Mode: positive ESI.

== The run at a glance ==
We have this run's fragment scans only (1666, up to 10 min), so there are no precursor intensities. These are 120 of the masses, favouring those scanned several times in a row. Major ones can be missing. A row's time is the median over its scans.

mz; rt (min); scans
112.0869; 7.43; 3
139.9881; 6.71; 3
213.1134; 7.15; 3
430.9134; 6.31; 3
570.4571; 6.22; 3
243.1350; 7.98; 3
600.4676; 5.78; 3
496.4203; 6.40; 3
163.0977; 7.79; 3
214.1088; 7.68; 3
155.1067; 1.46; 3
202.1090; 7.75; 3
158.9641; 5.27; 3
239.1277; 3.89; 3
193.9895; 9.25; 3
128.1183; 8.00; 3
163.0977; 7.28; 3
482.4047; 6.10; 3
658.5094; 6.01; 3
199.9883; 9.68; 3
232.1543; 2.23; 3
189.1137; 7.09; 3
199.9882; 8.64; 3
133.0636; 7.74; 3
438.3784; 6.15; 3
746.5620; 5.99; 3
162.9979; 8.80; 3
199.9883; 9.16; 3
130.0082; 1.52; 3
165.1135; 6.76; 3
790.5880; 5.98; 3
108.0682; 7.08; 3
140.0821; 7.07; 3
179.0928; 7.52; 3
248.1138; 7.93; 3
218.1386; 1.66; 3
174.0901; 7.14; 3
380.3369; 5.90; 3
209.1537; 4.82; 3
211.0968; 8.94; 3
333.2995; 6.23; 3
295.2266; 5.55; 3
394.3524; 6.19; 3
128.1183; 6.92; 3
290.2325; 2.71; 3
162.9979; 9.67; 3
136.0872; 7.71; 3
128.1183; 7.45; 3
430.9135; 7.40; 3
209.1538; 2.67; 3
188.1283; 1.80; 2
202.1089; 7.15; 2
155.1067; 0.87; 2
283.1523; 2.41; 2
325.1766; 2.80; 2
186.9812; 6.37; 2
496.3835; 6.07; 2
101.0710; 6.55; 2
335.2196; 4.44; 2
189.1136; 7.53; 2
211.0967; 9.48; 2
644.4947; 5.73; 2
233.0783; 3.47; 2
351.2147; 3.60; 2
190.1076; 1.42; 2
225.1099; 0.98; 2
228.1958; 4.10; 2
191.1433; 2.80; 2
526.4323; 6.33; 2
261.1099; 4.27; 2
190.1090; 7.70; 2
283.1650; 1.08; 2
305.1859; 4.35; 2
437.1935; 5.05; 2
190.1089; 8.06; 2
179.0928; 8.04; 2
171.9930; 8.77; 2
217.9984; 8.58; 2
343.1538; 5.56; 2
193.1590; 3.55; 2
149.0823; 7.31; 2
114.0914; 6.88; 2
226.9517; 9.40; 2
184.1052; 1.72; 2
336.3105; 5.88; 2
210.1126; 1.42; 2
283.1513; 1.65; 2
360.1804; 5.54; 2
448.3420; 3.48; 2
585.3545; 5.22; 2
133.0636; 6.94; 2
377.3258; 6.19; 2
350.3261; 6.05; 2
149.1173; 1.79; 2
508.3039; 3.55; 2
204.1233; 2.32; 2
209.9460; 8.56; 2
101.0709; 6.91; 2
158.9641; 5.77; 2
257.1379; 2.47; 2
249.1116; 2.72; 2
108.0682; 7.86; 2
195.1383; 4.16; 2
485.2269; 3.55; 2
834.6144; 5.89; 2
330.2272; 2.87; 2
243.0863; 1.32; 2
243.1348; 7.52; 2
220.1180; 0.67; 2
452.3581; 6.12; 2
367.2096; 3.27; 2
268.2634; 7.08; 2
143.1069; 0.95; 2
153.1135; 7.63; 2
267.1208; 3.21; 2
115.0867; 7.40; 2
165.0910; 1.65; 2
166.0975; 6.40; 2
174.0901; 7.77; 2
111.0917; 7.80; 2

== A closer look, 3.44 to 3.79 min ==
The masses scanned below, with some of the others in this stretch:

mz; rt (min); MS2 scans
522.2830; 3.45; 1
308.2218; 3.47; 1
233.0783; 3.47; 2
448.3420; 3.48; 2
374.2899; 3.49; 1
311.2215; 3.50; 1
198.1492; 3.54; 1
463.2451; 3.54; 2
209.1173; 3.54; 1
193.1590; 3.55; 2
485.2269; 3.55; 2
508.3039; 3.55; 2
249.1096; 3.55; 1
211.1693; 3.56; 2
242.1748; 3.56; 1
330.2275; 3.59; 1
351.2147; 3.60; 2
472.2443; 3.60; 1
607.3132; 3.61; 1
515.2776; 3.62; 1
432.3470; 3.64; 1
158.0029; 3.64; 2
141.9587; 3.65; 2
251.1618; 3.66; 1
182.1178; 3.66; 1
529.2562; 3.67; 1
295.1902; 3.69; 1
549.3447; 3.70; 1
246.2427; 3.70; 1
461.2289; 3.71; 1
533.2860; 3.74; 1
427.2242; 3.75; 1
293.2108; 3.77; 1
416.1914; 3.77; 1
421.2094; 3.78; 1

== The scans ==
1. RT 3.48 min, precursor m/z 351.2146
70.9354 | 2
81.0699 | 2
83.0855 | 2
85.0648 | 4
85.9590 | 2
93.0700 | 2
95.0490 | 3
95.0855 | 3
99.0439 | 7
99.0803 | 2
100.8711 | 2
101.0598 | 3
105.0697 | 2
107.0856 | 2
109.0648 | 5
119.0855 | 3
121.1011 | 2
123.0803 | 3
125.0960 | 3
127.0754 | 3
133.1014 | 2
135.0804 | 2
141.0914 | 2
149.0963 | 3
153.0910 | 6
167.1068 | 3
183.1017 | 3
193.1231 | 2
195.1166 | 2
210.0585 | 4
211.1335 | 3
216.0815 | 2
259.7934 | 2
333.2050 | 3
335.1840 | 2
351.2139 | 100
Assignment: Mass differences fit H2O to 333.2050. Fragments with one fitting formula: 127.0754 C7H11O2+, 125.0960 C8H13O+, 109.0648 C7H9O+, 99.0439 C5H7O2+, 85.0648 C5H9O+. Ranked ion formulas (unconfirmed): C18H32NaO5+ 0.24.

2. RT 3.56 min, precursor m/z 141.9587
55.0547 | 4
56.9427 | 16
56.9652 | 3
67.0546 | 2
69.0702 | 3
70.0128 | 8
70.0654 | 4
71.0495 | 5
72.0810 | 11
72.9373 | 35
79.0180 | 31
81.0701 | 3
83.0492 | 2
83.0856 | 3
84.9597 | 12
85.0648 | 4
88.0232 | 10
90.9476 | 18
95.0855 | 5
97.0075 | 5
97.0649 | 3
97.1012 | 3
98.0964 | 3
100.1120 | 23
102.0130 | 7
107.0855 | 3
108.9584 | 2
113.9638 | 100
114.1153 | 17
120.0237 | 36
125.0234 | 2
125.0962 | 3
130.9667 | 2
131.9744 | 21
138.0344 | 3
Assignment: Reads as iron adduct ion (FeC3H4NO2+).

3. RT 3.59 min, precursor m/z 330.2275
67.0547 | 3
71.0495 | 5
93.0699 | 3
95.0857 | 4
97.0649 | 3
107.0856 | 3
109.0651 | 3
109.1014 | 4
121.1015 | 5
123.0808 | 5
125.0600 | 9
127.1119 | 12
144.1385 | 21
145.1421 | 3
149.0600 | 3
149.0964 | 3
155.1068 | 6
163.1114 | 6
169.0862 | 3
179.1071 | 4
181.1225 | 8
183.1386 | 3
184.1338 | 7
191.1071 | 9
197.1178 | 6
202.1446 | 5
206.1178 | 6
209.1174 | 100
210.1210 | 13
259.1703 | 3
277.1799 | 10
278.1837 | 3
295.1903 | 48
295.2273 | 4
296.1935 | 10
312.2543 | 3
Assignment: Mass differences fit H2O + NH3 to 295.1903. Composition C17H32NO5+; not identified further. Much of the strong signal is not assigned to this ion.

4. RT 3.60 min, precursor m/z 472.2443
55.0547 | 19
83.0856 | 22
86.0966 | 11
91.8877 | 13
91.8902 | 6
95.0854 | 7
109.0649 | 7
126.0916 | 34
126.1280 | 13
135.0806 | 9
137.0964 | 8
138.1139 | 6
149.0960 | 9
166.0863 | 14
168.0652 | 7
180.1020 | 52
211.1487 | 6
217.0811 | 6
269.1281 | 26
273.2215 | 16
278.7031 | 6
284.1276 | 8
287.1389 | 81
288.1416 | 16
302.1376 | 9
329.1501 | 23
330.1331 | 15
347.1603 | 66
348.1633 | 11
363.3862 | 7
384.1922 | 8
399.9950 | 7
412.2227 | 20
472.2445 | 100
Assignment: Mass differences fit C2H4O2 to 412.2227. Tentative composition C25H34N3O6+.

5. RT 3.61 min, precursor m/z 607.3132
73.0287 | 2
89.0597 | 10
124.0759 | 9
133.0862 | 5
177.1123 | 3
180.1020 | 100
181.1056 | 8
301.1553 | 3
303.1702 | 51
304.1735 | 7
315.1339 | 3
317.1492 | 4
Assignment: Tentative composition C33H43N4O7+.

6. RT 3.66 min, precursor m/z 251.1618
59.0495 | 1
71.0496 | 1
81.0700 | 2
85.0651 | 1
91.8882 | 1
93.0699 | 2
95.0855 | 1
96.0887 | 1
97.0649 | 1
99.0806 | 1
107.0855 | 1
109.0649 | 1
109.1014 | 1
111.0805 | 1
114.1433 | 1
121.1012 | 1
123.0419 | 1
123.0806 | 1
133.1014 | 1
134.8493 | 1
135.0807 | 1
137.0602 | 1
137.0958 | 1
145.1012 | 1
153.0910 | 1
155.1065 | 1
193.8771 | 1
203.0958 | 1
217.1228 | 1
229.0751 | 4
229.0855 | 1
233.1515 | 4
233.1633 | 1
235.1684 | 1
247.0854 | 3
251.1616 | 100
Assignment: Mass differences fit H2O to 233.1515. Tentative composition C13H24NaO3+. This scan alone may not settle the call.

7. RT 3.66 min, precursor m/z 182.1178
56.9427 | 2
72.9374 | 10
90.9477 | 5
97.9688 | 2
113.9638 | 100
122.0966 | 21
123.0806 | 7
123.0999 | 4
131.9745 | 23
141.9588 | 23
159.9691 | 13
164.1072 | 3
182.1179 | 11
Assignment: Mass differences fit C2H4O2 to 122.0966. Composition C10H16NO2+; not identified further. This scan alone may not settle the call. Much of the strong signal is not assigned to this ion.

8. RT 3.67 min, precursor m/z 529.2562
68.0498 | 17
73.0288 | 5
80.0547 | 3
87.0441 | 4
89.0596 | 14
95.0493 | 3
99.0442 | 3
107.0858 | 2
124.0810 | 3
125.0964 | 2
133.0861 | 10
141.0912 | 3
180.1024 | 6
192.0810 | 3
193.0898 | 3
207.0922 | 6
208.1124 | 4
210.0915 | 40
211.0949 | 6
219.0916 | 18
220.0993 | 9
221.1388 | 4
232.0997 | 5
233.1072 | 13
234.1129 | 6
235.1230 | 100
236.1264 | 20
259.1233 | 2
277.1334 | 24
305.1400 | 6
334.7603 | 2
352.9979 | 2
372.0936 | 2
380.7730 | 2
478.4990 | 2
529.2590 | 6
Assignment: Fragments with one fitting formula: 133.0861 C6H13O3+, 89.0596 C4H9O2+, 68.0498 C4H6N+.

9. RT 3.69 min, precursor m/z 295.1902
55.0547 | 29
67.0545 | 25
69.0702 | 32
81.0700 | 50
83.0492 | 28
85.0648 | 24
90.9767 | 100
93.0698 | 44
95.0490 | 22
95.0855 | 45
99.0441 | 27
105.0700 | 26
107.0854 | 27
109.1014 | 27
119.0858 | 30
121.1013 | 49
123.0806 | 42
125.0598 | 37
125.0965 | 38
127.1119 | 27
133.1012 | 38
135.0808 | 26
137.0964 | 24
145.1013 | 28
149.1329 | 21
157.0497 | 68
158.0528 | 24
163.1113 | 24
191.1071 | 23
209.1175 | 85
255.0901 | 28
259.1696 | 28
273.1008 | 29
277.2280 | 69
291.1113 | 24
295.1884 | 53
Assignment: Mass differences fit 2 H2O to 259.1696, C6H10O4 to 149.1329. Composition C17H27O4+; not identified further.

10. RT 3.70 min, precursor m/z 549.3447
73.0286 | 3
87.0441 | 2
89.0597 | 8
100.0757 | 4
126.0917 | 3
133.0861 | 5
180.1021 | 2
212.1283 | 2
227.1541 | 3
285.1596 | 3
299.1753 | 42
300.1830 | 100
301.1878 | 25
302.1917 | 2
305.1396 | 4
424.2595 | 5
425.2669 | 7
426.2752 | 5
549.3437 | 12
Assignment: Ion C32H45N4O4+, likely [M+H]+ of C32H44N4O4; structure open. Likely class: Tetrapyrroles and derivatives. This scan alone may not settle the call.

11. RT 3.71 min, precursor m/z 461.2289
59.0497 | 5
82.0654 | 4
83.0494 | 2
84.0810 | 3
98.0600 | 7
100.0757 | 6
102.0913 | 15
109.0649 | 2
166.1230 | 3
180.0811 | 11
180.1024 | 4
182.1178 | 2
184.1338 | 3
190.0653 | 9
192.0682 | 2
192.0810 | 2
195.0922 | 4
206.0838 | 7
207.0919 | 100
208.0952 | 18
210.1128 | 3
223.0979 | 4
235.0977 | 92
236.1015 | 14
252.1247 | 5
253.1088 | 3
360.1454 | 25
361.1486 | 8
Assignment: Ion C25H29N6O3+, likely [M+H]+ of C25H28N6O3; structure open. Likely class: Benzene and substituted derivatives.

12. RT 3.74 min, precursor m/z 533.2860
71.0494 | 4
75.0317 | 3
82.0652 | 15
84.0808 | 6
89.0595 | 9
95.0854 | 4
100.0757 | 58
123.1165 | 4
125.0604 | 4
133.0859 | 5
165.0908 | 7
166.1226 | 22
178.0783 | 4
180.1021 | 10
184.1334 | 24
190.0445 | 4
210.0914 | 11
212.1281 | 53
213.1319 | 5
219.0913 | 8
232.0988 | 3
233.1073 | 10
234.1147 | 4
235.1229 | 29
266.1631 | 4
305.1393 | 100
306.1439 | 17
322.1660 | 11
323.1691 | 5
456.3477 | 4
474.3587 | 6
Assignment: Fragments with one fitting formula: 166.1226 C10H16NO+, 100.0757 C5H10NO+, 89.0595 C4H9O2+, 84.0808 C5H10N+, 82.0652 C5H8N+. Ranked ion formulas (unconfirmed): C28H41N2O8+ 0.45.

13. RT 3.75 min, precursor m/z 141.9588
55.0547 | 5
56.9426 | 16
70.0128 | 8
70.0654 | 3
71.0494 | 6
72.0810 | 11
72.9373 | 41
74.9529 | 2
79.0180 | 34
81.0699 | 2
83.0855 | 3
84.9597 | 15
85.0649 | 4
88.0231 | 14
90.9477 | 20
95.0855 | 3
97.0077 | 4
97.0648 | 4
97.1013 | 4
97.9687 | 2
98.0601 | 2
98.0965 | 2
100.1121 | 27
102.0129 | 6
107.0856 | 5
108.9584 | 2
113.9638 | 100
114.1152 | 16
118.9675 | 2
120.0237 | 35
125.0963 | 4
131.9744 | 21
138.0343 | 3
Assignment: Reads as iron adduct ion (FeC3H4NO2+).

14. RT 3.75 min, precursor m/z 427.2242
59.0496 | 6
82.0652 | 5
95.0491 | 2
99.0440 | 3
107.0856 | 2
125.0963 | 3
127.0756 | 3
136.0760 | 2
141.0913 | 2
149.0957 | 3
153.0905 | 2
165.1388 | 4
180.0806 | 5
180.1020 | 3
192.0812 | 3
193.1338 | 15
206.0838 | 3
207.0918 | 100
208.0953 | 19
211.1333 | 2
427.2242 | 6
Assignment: Formula C25H26N6O, ion [M+H]+. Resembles Pratosartan (CCCc1nc2c(n1Cc1ccc(-c3ccccc3-c3nn[nH]n3)cc1)C(=O)CCCC2) but not peak for peak; possibly an isomer.

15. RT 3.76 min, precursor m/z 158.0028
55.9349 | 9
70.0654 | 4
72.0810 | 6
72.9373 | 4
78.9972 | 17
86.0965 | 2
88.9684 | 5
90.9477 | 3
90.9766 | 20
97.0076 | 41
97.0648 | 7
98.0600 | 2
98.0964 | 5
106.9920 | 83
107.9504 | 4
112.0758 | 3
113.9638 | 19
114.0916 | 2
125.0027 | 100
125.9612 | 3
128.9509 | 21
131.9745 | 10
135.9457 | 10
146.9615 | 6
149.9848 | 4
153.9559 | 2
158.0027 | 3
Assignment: Unknown.

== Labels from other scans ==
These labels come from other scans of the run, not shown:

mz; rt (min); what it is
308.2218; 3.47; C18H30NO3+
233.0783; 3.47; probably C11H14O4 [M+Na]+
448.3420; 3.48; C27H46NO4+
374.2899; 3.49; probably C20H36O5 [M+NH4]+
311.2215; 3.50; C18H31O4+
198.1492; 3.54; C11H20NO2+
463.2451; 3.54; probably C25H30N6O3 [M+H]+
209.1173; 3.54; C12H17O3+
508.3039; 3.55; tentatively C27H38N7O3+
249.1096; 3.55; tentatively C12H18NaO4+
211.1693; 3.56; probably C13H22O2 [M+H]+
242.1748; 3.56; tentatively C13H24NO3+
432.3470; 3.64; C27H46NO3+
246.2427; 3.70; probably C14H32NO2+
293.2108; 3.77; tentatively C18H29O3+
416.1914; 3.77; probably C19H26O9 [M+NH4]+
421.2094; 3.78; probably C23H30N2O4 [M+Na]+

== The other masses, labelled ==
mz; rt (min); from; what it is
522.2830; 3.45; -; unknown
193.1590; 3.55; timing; probably [M+H-H2O]+ of the molecule that gives 211.1693 (C13H22O2)
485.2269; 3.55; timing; probably [M+Na]+ of the molecule that gives 463.2451 (C25H30N6O3)
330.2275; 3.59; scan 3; probably C17H32NO5+ (the spectrum may be mixed)
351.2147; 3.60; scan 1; unknown
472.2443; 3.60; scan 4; tentatively C25H34N3O6+
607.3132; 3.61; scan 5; tentatively C33H43N4O7+
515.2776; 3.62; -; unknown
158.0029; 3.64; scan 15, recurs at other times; unknown (perhaps background, or a peak's tail)
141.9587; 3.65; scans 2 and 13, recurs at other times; probably an iron adduct ion (perhaps background, or a peak's tail)
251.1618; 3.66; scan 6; tentatively C13H24NaO3+
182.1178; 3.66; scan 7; probably C10H16NO2+ (the spectrum may be mixed)
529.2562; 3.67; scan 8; unknown
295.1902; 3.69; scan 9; C17H27O4+
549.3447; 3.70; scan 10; probably C32H44N4O4 [M+H]+
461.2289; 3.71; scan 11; probably C25H28N6O3 [M+H]+
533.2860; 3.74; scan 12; unknown
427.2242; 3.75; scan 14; tentatively Pratosartan or an isomer, C25H26N6O [M+H]+

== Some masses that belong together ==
- At 3.54 min, 2 masses probably come from one molecule, C25H30N6O3: 463.2451 [M+H]+ and 485.2269 [M+Na]+.
- At 3.56 min, 2 masses probably come from one molecule, C13H22O2: 211.1693 [M+H]+ and 193.1590 [M+H-H2O]+.